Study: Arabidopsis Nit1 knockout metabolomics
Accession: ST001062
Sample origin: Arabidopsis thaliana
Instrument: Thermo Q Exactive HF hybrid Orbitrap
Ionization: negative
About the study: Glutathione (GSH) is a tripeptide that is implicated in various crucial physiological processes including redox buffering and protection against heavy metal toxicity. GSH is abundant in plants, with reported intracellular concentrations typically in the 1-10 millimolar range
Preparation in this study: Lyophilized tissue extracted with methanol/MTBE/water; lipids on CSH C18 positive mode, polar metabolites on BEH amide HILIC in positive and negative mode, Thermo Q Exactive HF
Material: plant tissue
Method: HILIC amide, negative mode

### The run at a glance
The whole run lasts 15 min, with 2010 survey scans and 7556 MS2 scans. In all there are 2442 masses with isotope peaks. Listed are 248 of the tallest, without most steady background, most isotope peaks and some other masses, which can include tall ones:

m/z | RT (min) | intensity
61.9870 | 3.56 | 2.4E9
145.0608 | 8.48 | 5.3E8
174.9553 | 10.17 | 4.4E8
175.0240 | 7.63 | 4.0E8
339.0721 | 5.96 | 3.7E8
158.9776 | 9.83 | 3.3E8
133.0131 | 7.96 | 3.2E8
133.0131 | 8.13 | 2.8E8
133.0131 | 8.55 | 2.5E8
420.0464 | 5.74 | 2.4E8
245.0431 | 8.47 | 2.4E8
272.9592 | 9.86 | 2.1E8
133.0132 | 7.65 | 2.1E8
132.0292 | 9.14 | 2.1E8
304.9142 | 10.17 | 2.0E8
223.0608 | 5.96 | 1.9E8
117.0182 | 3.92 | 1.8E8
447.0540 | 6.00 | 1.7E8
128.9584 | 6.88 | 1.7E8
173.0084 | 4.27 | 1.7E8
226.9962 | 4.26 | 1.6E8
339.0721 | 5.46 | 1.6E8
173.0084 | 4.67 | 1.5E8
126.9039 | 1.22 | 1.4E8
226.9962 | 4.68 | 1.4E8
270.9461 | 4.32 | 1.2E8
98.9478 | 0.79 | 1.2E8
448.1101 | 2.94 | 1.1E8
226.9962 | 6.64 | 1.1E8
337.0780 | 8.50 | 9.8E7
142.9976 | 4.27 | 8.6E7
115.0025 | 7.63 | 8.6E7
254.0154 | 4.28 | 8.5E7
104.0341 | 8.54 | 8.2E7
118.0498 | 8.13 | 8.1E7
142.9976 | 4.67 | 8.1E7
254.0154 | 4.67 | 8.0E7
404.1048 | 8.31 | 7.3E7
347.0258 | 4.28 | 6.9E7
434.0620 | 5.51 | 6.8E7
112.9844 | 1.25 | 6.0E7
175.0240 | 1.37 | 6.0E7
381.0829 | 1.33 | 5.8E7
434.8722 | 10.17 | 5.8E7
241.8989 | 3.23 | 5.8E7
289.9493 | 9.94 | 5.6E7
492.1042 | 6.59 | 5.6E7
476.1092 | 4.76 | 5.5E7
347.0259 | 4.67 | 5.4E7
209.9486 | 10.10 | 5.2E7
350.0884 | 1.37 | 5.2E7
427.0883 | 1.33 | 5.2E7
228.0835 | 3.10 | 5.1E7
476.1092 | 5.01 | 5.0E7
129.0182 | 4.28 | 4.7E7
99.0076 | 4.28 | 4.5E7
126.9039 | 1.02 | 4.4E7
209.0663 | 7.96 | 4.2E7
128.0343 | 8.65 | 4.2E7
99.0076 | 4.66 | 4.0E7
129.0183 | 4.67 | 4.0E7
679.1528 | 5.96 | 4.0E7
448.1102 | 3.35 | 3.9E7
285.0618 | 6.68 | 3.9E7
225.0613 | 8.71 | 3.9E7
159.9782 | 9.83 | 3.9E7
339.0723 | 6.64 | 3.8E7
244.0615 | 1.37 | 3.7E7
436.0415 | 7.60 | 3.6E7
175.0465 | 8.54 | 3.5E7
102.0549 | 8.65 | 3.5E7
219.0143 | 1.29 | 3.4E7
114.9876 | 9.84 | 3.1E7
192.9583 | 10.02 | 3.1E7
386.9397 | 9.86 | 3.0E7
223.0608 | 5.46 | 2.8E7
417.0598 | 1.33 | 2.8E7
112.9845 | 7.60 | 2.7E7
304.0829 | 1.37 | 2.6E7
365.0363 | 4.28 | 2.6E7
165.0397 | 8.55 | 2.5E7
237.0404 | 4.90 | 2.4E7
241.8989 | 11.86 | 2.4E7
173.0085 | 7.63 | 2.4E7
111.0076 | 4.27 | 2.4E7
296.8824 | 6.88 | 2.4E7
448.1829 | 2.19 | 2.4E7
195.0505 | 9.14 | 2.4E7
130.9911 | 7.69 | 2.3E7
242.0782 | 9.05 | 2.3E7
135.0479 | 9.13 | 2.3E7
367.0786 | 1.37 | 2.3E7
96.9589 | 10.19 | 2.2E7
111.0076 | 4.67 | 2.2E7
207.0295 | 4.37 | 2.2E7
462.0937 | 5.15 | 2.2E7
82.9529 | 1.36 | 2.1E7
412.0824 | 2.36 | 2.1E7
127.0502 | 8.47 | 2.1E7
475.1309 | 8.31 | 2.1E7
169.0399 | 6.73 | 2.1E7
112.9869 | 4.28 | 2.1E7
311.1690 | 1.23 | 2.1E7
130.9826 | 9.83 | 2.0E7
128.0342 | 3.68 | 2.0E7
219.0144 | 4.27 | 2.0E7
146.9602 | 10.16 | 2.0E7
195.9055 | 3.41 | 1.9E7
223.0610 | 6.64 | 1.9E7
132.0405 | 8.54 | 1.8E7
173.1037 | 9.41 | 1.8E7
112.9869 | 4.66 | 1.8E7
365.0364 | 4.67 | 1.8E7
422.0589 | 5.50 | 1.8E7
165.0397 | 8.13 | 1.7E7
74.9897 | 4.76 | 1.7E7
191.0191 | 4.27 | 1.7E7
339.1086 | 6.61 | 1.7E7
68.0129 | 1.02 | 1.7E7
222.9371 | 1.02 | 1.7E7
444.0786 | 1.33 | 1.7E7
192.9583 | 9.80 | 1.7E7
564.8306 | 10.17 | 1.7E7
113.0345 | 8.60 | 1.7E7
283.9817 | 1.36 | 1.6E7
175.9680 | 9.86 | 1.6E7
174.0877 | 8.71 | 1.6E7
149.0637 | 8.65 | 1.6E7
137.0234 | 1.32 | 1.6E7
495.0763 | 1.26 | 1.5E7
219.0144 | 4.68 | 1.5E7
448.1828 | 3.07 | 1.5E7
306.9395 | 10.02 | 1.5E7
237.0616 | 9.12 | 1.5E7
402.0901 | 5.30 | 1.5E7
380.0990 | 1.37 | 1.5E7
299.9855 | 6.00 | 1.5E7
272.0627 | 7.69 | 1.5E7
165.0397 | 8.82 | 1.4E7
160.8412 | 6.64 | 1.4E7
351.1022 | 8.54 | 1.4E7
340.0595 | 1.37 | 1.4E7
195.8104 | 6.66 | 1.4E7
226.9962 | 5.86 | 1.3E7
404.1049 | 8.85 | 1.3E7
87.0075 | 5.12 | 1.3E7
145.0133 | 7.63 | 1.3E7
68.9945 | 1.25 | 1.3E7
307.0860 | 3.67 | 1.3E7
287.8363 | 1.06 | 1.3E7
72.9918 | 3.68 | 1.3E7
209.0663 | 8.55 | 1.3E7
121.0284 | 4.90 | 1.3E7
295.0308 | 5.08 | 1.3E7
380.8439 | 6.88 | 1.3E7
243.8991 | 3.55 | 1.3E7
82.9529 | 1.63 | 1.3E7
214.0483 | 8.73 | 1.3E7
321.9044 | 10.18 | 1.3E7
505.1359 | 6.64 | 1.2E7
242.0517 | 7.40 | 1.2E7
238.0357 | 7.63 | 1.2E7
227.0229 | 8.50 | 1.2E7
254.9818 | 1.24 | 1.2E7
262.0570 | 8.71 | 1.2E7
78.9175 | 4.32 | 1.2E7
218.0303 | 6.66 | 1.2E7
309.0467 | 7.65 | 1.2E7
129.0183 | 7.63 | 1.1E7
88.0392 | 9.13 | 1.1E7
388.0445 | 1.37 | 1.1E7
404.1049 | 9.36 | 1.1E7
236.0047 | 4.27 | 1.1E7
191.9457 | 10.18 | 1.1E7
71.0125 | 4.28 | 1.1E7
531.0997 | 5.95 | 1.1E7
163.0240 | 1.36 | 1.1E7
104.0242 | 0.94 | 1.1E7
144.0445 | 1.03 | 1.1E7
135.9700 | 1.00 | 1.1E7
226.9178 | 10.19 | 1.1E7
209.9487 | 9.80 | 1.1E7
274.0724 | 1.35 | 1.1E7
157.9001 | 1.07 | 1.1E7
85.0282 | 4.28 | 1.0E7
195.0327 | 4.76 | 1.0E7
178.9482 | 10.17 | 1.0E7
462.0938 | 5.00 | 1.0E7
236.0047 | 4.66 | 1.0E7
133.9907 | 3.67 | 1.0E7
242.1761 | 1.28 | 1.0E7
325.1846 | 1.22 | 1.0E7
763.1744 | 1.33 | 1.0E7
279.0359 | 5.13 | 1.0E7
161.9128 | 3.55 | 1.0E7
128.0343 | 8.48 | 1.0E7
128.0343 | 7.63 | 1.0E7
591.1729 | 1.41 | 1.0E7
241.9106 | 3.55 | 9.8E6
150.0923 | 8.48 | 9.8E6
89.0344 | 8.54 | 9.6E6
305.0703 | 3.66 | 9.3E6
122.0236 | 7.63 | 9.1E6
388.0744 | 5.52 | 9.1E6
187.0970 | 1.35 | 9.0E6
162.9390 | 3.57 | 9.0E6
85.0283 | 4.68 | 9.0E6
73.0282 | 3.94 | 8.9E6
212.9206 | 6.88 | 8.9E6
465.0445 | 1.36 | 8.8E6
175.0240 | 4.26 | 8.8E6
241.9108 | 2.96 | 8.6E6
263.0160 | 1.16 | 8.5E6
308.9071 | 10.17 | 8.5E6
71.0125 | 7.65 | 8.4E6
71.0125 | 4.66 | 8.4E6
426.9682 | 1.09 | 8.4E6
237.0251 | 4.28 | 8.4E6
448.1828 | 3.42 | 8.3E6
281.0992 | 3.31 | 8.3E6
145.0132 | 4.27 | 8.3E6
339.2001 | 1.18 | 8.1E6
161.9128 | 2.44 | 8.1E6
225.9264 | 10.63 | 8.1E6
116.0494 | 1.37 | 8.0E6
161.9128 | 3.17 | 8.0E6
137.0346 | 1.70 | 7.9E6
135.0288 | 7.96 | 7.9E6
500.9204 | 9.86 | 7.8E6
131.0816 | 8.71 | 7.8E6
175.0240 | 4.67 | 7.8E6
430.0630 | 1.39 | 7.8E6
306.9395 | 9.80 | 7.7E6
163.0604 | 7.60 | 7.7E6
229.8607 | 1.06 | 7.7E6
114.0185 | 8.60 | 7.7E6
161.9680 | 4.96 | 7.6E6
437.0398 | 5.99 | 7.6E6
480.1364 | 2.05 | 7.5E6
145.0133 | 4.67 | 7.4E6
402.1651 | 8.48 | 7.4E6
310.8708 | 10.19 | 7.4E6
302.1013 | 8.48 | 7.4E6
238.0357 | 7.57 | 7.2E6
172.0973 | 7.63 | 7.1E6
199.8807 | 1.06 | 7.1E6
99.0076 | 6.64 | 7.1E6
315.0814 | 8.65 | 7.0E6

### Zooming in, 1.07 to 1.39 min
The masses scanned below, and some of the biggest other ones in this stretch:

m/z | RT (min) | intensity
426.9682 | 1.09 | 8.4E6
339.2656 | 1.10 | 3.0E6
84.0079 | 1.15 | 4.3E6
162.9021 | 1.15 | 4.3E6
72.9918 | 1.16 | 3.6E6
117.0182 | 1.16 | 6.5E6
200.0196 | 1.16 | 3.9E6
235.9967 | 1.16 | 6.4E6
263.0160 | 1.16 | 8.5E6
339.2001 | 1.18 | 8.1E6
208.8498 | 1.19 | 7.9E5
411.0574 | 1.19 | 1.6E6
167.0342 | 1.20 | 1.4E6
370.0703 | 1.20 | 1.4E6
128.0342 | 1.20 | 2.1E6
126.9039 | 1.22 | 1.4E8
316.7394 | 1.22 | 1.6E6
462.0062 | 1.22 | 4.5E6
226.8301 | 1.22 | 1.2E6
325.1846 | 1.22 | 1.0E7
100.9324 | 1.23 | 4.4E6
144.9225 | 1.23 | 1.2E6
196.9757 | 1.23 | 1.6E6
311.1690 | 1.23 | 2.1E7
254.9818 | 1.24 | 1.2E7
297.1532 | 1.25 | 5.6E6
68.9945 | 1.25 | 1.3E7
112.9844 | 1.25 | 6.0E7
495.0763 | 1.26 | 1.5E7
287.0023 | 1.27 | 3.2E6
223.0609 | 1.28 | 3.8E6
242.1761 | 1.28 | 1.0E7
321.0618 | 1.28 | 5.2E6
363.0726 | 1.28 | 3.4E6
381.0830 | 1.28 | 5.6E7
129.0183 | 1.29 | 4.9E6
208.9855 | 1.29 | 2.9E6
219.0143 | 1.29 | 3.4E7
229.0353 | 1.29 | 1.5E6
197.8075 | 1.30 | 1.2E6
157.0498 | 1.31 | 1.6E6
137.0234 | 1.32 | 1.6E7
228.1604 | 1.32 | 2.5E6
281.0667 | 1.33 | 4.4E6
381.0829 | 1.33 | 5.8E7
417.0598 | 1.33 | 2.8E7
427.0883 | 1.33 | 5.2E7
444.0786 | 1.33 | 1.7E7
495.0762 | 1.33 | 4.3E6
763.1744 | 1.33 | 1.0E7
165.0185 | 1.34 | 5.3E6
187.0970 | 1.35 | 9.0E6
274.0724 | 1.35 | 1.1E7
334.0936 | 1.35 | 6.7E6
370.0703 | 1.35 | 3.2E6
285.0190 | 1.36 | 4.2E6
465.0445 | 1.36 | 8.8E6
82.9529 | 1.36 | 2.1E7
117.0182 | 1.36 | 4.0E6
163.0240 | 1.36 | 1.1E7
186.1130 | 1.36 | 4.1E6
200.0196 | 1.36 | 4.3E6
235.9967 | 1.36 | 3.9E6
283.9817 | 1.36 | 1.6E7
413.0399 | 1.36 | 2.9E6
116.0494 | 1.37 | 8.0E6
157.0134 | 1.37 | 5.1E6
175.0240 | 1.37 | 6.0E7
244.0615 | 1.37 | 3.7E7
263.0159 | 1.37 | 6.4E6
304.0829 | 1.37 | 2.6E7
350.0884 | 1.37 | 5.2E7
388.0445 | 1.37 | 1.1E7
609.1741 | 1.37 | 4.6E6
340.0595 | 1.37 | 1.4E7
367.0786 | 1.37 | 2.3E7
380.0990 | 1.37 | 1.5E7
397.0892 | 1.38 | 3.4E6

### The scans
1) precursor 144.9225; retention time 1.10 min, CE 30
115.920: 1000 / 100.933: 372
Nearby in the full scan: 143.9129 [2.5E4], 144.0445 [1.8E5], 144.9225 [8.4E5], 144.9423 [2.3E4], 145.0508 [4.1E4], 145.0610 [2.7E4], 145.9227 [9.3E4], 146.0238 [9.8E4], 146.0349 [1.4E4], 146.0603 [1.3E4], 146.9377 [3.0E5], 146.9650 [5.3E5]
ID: Likely inorganic or metal-containing ion. Estimated probability 0.80.

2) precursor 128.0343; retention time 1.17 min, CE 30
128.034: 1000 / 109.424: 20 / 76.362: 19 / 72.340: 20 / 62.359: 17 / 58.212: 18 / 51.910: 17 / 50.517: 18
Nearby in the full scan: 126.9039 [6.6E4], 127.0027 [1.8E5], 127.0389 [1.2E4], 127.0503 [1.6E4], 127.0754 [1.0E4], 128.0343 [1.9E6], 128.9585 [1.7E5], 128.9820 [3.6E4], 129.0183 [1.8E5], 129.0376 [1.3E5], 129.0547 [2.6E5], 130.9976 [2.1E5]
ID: Composition C5H6NO3-; not identified further. A better scan would help confirm this.

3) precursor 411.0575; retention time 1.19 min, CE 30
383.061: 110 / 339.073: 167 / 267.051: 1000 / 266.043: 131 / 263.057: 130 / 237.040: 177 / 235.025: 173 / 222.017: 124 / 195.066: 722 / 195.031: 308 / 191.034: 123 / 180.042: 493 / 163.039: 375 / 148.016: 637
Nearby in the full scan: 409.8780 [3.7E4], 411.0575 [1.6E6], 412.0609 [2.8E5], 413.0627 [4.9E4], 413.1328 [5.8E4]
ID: Best ion formula, uncertain: C17H15O12-. Estimated probability 0.69.
Peaks: 163.039 C9H7O3-; 191.034 C10H7O4-; 195.066 C10H11O4-; 235.025 C11H7O6-; 237.040 C11H9O6-; 267.051 C12H11O7-; 383.061 C16H15O11- loss of CO

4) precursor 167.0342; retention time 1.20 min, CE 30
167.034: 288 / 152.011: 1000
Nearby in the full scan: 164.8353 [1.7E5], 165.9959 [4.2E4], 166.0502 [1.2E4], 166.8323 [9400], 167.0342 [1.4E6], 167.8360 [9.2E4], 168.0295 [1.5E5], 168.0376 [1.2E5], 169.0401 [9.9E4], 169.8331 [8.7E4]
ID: Ion C8H7O4-, likely [M-H]- of C8H8O4; structure open. Estimated probability 0.72.

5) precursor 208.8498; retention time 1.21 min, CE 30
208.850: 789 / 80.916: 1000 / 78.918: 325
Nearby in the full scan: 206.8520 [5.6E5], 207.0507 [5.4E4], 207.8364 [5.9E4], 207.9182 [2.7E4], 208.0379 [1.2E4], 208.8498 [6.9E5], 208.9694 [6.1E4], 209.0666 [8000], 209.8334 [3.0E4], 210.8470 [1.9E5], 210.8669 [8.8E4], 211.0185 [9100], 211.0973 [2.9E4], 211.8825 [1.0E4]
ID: Likely inorganic or metal-containing ion. Estimated probability 0.80.

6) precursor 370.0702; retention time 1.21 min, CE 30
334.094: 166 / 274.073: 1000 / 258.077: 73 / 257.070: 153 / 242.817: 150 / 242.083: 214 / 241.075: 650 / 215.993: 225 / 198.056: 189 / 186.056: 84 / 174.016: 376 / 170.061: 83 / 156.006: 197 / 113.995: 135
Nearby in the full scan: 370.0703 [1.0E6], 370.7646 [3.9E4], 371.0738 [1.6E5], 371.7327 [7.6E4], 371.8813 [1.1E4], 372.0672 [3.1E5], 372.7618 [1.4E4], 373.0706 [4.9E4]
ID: Best ion formula, uncertain: C16H17ClNO7-. This ion alone may not settle the call.

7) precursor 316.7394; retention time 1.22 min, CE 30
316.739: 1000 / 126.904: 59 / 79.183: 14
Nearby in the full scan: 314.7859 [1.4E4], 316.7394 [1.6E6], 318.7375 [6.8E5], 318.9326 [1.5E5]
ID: Likely inorganic or metal-containing ion. A better scan would help confirm this. Estimated probability 0.78.

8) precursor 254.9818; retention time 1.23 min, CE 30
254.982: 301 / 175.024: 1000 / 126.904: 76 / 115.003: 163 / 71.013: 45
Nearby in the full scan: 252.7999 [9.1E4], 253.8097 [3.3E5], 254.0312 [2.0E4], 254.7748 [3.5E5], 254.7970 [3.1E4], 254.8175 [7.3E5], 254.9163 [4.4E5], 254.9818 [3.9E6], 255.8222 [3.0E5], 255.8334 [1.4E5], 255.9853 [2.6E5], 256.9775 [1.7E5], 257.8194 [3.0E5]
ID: Ion C6H7O9S-, likely [M-H]- of C6H8O9S; structure open. Estimated probability 0.99.
Peaks: 71.013 C3H3O2-; 115.003 C4H3O4-; 175.024 C6H7O6- loss of SO3; 254.982 C6H7O9S- (precursor)
Chance of each structure for C6H8O9S [M-H]-: ascorbic acid 2-sulfate, O=C1OC(C(O)CO)C(O)=C1OS(=O)(=O)O 26%; Ascorbic acid 3-sulfate, O=C1OC(C(O)CO)C(OS(=O)(=O)O)=C1O 8%; other 66%

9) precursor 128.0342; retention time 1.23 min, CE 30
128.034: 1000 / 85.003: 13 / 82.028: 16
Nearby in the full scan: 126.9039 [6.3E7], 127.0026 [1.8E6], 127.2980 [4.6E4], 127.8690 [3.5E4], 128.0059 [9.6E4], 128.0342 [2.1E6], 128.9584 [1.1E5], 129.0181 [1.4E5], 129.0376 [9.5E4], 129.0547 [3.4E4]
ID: Composition C5H6NO3-; not identified further. A better scan would help confirm this. Estimated probability 0.98.
Peaks: 82.028 C4H4NO- loss of CH2O2; 128.034 C5H6NO3- (precursor)

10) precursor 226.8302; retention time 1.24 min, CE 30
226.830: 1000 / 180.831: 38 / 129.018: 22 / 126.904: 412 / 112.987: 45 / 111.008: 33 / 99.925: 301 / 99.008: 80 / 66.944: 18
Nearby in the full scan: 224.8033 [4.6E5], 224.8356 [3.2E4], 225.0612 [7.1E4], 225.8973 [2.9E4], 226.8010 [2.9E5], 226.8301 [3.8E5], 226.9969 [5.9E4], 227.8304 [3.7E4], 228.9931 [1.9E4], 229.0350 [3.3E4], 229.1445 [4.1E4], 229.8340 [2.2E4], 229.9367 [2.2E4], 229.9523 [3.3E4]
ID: Likely inorganic or metal-containing ion. Estimated probability 0.80.

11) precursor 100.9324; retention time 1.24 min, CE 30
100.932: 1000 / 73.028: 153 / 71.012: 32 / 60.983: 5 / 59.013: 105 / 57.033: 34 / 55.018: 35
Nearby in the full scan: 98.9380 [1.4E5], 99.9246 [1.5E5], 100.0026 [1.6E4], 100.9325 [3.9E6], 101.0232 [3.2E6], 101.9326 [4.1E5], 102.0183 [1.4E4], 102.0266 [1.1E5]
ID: No formula scored well. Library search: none.

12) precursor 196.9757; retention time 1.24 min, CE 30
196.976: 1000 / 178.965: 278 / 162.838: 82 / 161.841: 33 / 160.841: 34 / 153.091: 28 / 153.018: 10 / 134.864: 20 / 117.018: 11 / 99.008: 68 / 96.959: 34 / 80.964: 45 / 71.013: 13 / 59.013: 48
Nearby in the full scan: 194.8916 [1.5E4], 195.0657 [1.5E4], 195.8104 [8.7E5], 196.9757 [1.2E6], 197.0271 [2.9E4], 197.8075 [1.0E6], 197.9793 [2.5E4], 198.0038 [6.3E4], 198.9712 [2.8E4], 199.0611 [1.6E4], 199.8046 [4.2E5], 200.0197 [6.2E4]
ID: Likely inorganic or metal-containing ion. Estimated probability 0.80.

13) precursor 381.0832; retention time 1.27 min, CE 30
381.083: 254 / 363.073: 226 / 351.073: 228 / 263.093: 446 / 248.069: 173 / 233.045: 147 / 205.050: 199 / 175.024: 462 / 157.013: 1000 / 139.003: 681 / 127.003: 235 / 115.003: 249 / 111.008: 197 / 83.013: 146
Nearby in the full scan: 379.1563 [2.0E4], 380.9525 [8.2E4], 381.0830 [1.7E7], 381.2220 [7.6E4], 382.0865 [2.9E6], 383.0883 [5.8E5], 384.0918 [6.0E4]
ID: Composition C17H17O10-; not identified further. Estimated probability 0.99.
Peaks: 83.013 C4H3O2-; 111.008 C5H3O3-; 115.003 C4H3O4-; 127.003 C5H3O4-; 157.013 C6H5O5-; 175.024 C6H7O6-; 205.050 C11H9O4-; 233.045 C12H9O5-; 263.093 C14H15O5-; 351.073 C16H15O9- loss of CH2O; 381.083 C17H17O10- (precursor)

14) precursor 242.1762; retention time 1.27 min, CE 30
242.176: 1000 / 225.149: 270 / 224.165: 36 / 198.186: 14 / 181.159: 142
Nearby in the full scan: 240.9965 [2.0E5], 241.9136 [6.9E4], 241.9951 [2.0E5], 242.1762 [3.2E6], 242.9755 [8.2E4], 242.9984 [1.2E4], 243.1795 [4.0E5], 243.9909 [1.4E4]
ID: Ion C13H24NO3-, likely [M-H]- of C13H25NO3; structure open. Estimated probability 1.00. Likely class: Fatty Acyls.
Peaks: 181.159 C12H21O- loss of CH3NO2; 198.186 C12H24NO- loss of CO2; 224.165 C13H22NO2- loss of H2O; 225.149 C13H21O3- loss of NH3; 242.176 C13H24NO3- (precursor)
Chance of each structure for C13H25NO3 [M-H]-: 13-amino-13-oxotridecanoic acid, NC(=O)CCCCCCCCCCCC(=O)O (in silico) 17%; other 83%

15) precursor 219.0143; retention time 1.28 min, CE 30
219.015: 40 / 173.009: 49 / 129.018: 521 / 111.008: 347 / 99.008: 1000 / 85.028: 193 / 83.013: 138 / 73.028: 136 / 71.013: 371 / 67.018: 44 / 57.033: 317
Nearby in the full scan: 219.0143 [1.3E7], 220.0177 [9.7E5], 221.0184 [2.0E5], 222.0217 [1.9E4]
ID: Composition C7H7O8-; not identified further. Estimated probability 0.99.
Peaks: 57.033 C3H5O-; 67.018 C4H3O-; 71.013 C3H3O2-; 73.028 C3H5O2-; 83.013 C4H3O2-; 85.028 C4H5O2-; 99.008 C4H3O3-; 111.008 C5H3O3-; 129.018 C5H5O4- loss of C2H2O4; 173.009 C6H5O6- loss of CH2O2

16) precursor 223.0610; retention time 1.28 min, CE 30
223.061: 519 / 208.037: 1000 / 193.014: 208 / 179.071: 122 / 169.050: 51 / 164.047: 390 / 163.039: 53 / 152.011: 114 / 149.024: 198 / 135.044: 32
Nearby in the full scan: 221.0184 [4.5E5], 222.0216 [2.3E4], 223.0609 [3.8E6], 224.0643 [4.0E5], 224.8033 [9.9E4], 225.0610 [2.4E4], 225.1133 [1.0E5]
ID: Putatively Sinapic acid (C11H12O5, [M-H]-): COc1cc(C=CC(=O)O)cc(OC)c1O. Belongs to Cinnamic acids and derivatives.
Peaks: 135.044 C8H7O2- loss of C3H4O3; 149.024 C8H5O3- loss of C3H6O2; 163.039 C9H7O3- coumarate; 169.050 C8H9O4- loss of C3H2O; 179.071 C10H11O3- loss of CO2; 193.014 C9H5O5- loss of C2H6; 223.061 C11H11O5- (precursor)

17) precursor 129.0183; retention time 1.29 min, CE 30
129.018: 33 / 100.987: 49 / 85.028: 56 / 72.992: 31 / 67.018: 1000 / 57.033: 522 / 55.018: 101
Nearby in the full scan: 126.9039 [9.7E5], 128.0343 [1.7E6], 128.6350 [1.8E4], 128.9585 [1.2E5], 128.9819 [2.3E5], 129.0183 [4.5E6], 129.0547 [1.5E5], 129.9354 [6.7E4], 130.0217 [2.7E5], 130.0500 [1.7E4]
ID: Composition C5H5O4-; not identified further. Estimated probability 1.00.
Peaks: 55.018 C3H3O- loss of C2H2O3; 57.033 C3H5O- loss of C2O3; 67.018 C4H3O- loss of CH2O3; 85.028 C4H5O2- loss of CO2; 100.987 C3HO4- loss of C2H4; 129.018 C5H5O4- (precursor)

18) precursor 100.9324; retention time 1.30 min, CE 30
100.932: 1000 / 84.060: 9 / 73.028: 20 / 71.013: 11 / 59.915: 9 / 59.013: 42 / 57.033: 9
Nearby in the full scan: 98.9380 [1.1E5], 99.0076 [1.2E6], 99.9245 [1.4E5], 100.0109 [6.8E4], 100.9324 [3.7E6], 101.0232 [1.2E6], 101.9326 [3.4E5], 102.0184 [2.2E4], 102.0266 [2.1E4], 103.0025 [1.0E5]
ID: No formula scored well. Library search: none.

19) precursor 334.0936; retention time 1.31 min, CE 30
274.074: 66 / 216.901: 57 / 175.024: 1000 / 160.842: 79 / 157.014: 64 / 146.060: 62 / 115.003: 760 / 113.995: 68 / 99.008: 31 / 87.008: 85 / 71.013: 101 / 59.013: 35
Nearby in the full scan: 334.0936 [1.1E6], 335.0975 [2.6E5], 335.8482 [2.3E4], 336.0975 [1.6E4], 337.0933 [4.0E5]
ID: Ion C16H16NO7-, likely [M-H]- of C16H17NO7; structure open. A better scan would help confirm this. Estimated probability 0.86.
Peaks: 71.013 C3H3O2-; 87.008 C3H3O3-; 115.003 C4H3O4-; 146.060 C9H8NO-; 157.014 C6H5O5-; 175.024 C6H7O6-
Chance of each structure for C16H17NO7 [M-H]-: COc1cccc2[nH]cc(CC3(O)C(=O)OC4C(O)COC43O)c12 5%; COn1cc(CC2(O)C(=O)OC3C(O)COC32O)c2ccccc21 5%; other 90%

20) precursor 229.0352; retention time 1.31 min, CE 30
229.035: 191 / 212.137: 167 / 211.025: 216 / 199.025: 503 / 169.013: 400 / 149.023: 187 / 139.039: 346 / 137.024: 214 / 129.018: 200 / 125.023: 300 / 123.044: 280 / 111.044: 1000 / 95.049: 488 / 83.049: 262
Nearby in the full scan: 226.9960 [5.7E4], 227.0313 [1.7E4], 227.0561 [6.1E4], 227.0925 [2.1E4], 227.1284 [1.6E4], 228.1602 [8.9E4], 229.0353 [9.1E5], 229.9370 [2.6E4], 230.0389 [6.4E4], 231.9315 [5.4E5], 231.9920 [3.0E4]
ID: Composition C9H9O7-; not identified further. Estimated probability 1.00.
Peaks: 83.049 C5H7O-; 95.049 C6H7O-; 111.044 C6H7O2-; 123.044 C7H7O2-; 125.023 C6H5O3-; 129.018 C5H5O4-; 137.024 C7H5O3- loss of C2H4O4; 139.039 C7H7O3- loss of C2H2O4; 149.023 C8H5O3- loss of CH4O4; 169.013 C7H5O5- loss of C2H4O2; 199.025 C8H7O6- loss of CH2O; 211.025 C9H7O6- loss of H2O; 229.035 C9H9O7- (precursor)

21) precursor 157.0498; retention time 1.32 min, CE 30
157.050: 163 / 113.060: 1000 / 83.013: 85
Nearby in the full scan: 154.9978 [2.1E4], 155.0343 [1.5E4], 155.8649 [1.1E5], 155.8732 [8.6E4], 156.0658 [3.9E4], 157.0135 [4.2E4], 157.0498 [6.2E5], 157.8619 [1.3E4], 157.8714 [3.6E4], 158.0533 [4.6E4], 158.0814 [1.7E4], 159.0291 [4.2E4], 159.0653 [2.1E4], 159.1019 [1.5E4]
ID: Best ion formula, uncertain: C7H9O4-. This ion alone may not settle the call. Estimated probability 0.84.
Peaks: 83.013 C4H3O2- loss of C3H6O2; 113.060 C6H9O2- loss of CO2; 157.050 C7H9O4- (precursor)

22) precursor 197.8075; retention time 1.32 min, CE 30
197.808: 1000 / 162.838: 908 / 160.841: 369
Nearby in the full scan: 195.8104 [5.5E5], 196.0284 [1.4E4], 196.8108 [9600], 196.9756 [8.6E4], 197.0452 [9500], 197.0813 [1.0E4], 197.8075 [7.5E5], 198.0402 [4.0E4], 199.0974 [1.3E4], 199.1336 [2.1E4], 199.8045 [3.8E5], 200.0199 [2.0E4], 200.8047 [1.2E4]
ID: Likely inorganic or metal-containing ion. A better scan would help confirm this. Estimated probability 0.78.

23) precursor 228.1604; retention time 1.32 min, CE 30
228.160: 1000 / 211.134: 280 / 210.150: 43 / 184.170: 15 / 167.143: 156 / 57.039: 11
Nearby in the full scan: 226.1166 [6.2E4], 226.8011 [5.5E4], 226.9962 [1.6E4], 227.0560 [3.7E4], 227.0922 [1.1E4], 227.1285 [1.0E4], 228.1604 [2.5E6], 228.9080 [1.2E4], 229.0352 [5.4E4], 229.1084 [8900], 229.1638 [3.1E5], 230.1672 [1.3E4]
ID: Ion C12H22NO3-, likely [M-H]- of C12H23NO3; structure open. Estimated probability 1.00. Likely class: Fatty Acyls.
Peaks: 167.143 C11H19O- loss of CH3NO2; 184.170 C11H22NO- loss of CO2; 210.150 C12H20NO2- loss of H2O; 211.134 C12H19O3- loss of NH3; 228.160 C12H22NO3- (precursor)
Chance of each structure for C12H23NO3 [M-H]-: 12-amino-12-oxododecanoic acid, NC(=O)CCCCCCCCCCC(=O)O (in silico) 12%; other 88%

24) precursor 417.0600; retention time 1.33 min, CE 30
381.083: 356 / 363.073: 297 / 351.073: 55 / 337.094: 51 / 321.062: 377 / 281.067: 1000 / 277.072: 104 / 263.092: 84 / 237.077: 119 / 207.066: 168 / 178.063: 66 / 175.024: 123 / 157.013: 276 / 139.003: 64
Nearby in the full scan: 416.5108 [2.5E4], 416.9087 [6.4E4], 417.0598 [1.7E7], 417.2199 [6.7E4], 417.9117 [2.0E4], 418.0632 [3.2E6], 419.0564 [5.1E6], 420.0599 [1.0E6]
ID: Ion C17H18ClO10-, likely [M+Cl]- of C17H18O10; structure open. This ion alone may not settle the call. Estimated probability 0.92.
Peaks: 157.013 C6H5O5-; 175.024 C6H7O6-; 207.066 C11H11O4-; 237.077 C12H13O5-; 263.092 C14H15O5-; 277.072 C14H13O6-; 281.067 C13H13O7-; 321.062 C15H13O8- loss of C2H5ClO2; 363.073 C17H15O9-; 381.083 C17H17O10- loss of HCl

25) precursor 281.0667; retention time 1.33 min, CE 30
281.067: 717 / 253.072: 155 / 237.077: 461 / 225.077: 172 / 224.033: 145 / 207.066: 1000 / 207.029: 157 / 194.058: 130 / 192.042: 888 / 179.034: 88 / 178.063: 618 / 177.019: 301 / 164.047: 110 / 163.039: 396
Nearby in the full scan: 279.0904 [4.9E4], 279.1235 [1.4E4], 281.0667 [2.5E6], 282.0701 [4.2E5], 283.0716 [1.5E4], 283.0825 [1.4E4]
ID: Comes out with scan 24, which has this ion among its fragments, so it may be a piece formed before the scan. Without that clue: Composition C13H13O7-; not identified further. Estimated probability 0.98.
Peaks: 163.039 C9H7O3-; 177.019 C9H5O4-; 179.034 C9H7O4-; 207.029 C10H7O5- loss of C3H6O2; 207.066 C11H11O4- loss of C2H2O3; 225.077 C11H13O5- loss of C2O2; 237.077 C12H13O5- loss of CO2; 253.072 C12H13O6- loss of CO; 281.067 C13H13O7- (precursor)

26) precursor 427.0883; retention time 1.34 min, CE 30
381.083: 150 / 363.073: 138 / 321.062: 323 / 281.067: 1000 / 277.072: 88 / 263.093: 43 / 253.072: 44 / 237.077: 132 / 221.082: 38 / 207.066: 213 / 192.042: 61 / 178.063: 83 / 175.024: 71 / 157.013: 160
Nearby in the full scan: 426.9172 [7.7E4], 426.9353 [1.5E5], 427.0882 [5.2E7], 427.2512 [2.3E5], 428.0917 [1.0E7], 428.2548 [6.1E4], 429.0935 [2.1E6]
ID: Appears at about the same time as scan 24, and the two masses fit one molecule, C17H18O10, as [M+Cl]- there and [M+HCOO]- here. That would make the ion C18H19O12-.
Peaks: 157.013 C6H5O5-; 175.024 C6H7O6-; 207.066 C11H11O4-; 237.077 C12H13O5-; 253.072 C12H13O6-; 263.093 C14H15O5-; 281.067 C13H13O7-; 321.062 C15H13O8-; 363.073 C17H15O9- loss of CH2O2 + H2O; 381.083 C17H17O10- loss of CH2O2

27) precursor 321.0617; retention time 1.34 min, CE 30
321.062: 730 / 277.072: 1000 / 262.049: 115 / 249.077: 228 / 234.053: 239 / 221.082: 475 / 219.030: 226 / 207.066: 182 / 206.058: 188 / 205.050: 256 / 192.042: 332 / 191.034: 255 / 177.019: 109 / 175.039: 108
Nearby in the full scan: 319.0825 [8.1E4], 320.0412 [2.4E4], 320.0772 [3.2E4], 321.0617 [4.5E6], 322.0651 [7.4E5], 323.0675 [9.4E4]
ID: Ion C15H13O8-, likely [M-H]- of C15H14O8; structure open. Estimated probability 0.99.
Peaks: 175.039 C10H7O3-; 177.019 C9H5O4-; 191.034 C10H7O4-; 205.050 C11H9O4-; 207.066 C11H11O4-; 219.030 C11H7O5-; 221.082 C12H13O4- loss of C3O4; 249.077 C13H13O5- loss of C2O3; 277.072 C14H13O6- loss of CO2; 321.062 C15H13O8- (precursor)

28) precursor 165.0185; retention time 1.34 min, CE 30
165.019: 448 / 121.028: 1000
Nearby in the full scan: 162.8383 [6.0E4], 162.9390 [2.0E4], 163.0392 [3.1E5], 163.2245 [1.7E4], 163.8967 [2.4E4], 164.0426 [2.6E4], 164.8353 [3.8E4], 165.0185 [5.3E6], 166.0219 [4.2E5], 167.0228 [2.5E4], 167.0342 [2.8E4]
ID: Ion C8H5O4-, likely [M-H]- of C8H6O4; structure open. Estimated probability 0.99.
Peaks: 121.028 C7H5O2- loss of CO2; 165.019 C8H5O4- (precursor)
Chance of each structure for C8H6O4 [M-H]-: Terephthalic acid, O=C(O)c1ccc(C(=O)O)cc1 10%; other 90%

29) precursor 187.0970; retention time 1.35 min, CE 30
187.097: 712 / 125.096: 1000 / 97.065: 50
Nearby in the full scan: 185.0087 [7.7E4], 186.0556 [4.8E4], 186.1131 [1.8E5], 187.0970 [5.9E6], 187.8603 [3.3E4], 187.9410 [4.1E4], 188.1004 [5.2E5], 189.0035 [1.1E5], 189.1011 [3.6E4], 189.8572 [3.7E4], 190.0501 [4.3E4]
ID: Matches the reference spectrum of Azelaic acid. Formula C9H16O4, ion [M-H]-, structure O=C(O)CCCCCCCC(=O)O. (Fatty Acyls).
Peaks: 97.065 C6H9O- loss of C3H6O3; 125.096 C8H13O- loss of CH2O3; 187.097 C9H15O4- (precursor)

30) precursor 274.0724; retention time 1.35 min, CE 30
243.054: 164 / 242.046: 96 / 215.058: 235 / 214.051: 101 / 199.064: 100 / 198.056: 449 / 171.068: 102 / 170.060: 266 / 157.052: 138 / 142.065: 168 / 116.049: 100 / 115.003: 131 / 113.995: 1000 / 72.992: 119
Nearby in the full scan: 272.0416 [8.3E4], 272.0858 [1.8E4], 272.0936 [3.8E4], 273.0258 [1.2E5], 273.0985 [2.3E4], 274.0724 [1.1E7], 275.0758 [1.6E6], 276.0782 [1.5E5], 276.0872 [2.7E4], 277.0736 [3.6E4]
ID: Composition C14H12NO5-; not identified further. Estimated probability 0.92.
Peaks: 72.992 C2HO3-; 115.003 C4H3O4-; 116.049 C8H6N-; 142.065 C10H8N-; 170.060 C11H8NO-; 198.056 C12H8NO2- loss of C2H4O3; 214.051 C12H8NO3- loss of C2H4O2; 242.046 C13H8NO4- loss of CH4O

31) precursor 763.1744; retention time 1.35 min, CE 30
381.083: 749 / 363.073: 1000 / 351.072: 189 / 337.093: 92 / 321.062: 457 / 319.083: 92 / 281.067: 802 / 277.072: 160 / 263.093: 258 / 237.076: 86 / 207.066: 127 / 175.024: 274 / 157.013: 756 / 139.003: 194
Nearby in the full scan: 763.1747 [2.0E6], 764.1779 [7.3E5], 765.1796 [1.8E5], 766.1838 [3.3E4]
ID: Elutes with scan 24, and the two masses fit one molecule, C17H18O10, as [M+Cl]- there and [2M-H]- here. The ion is then C34H35O20-.
Peaks: 157.013 C6H5O5-; 175.024 C6H7O6-; 207.066 C11H11O4-; 237.076 C12H13O5-; 281.067 C13H13O7-; 363.073 C10H19O14-

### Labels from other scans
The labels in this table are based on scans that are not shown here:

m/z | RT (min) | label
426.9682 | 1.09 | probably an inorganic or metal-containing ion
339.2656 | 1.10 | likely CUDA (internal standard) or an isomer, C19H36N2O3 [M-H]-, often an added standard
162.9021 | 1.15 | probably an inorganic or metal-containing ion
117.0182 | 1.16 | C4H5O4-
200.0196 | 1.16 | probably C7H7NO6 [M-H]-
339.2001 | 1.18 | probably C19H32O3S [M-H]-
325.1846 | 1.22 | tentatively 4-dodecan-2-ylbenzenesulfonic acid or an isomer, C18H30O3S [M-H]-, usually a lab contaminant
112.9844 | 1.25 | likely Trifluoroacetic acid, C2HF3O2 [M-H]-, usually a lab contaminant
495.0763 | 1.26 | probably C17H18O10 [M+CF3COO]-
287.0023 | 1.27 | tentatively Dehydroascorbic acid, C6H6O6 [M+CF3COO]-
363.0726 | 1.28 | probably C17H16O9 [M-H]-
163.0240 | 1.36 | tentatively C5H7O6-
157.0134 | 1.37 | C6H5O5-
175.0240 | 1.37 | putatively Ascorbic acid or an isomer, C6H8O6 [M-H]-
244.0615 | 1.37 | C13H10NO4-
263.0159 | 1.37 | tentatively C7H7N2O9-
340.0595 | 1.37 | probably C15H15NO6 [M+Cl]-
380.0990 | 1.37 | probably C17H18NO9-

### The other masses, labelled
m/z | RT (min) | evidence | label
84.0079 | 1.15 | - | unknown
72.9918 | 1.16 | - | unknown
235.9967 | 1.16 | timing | probably [M+Cl]- of the molecule that gives 200.0196 (C7H7NO6)
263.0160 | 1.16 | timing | probably [M+NO3]- of the molecule that gives 200.0196 (C7H7NO6)
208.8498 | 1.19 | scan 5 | probably an inorganic or metal-containing ion
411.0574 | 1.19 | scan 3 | tentatively C17H15O12-
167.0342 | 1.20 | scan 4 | probably C8H8O4 [M-H]-
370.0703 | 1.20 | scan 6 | tentatively C16H17ClNO7-
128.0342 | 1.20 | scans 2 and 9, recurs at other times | probably C5H6NO3- (perhaps background, or a peak's tail)
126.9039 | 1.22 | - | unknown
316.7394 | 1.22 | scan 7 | probably an inorganic or metal-containing ion
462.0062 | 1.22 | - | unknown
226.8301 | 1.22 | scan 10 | probably an inorganic or metal-containing ion
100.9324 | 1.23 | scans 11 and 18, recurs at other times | unknown (perhaps background, or a peak's tail)
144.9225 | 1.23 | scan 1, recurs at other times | probably an inorganic or metal-containing ion (perhaps background, or a peak's tail)
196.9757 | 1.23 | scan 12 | probably an inorganic or metal-containing ion
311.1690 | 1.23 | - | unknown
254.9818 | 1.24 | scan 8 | probably C6H8O9S [M-H]-
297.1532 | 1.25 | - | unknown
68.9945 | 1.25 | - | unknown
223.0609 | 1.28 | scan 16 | putatively Sinapic acid, C11H12O5 [M-H]-
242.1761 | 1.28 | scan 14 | probably C13H25NO3 [M-H]-
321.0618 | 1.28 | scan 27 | probably C15H14O8 [M-H]-
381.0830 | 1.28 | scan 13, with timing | probably [M-H]- of the molecule that gives 495.0763 (C17H18O10)
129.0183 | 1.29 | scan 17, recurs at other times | C5H5O4- (perhaps background, or a peak's tail)
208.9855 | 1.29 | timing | probably [M+Cl]- of the molecule that gives 287.0023 (tentatively Dehydroascorbic acid)
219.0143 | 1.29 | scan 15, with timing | probably [M+HCOO]- of the molecule that gives 287.0023 (tentatively Dehydroascorbic acid)
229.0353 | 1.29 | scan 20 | C9H9O7-
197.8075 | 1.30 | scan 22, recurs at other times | probably an inorganic or metal-containing ion (perhaps background, or a peak's tail)
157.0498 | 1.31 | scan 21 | tentatively C7H9O4-
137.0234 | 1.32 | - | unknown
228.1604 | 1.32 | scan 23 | probably C12H23NO3 [M-H]-
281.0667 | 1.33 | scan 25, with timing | C13H13O7-, probably an in-source fragment of the molecule that gives 417.0598 (C17H18O10)
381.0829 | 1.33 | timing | probably [M-H]- of the molecule that gives 417.0598 (C17H18O10)
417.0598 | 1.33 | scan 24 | probably C17H18O10 [M+Cl]-
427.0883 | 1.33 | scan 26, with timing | probably [M+HCOO]- of the molecule that gives 417.0598 (C17H18O10)
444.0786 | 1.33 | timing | probably [M+NO3]- of the molecule that gives 417.0598 (C17H18O10)
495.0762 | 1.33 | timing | probably [M+CF3COO]- of the molecule that gives 417.0598 (C17H18O10)
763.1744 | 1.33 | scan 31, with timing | probably [2M-H]- of the molecule that gives 417.0598 (C17H18O10)
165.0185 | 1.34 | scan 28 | probably C8H6O4 [M-H]-
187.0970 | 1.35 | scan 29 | putatively Azelaic acid, C9H16O4 [M-H]-
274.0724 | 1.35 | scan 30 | C14H12NO5-
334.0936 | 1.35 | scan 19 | probably C16H17NO7 [M-H]-
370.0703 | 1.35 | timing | probably [M+Cl]- of the molecule that gives 334.0936 (C16H17NO7)
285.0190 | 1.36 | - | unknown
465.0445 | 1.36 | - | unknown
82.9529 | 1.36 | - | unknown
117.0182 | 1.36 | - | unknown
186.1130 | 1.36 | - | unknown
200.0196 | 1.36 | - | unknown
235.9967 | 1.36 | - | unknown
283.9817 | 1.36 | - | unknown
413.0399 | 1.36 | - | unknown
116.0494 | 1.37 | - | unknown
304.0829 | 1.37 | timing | probably [M-H]- of the molecule that gives 340.0595 (C15H15NO6)
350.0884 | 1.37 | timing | probably [M+HCOO]- of the molecule that gives 340.0595 (C15H15NO6)
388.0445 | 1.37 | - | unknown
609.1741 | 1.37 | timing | probably [2M-H]- of the molecule that gives 340.0595 (C15H15NO6)
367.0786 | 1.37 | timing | probably [M+NO3]- of the molecule that gives 340.0595 (C15H15NO6)
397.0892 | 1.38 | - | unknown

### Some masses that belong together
- At 1.16 min, 3 masses probably come from one molecule, C7H7NO6: 200.0196 [M-H]-, 235.9967 [M+Cl]- and 263.0160 [M+NO3]-.
- At 1.26 min, 2 masses probably come from one molecule, C17H18O10: 495.0763 [M+CF3COO]- and 381.0830 [M-H]-.
- At 1.27 min, 3 masses probably come from one molecule, tentatively Dehydroascorbic acid (C6H6O6): 287.0023 [M+CF3COO]-, 219.0143 [M+HCOO]- and 208.9855 [M+Cl]-.
- At 1.33 min, 7 masses probably come from one molecule, C17H18O10: 417.0598 [M+Cl]-, 381.0829 [M-H]-, 427.0883 [M+HCOO]-, 444.0786 [M+NO3]-, 495.0762 [M+CF3COO]-, 763.1744 [2M-H]- and 281.0667 fragment.
- At 1.35 min, 2 masses probably come from one molecule, C16H17NO7: 334.0936 [M-H]- and 370.0703 [M+Cl]-.
- At 1.37 min, 5 masses probably come from one molecule, C15H15NO6: 340.0595 [M+Cl]-, 304.0829 [M-H]-, 350.0884 [M+HCOO]-, 367.0786 [M+NO3]- and 609.1741 [2M-H]-.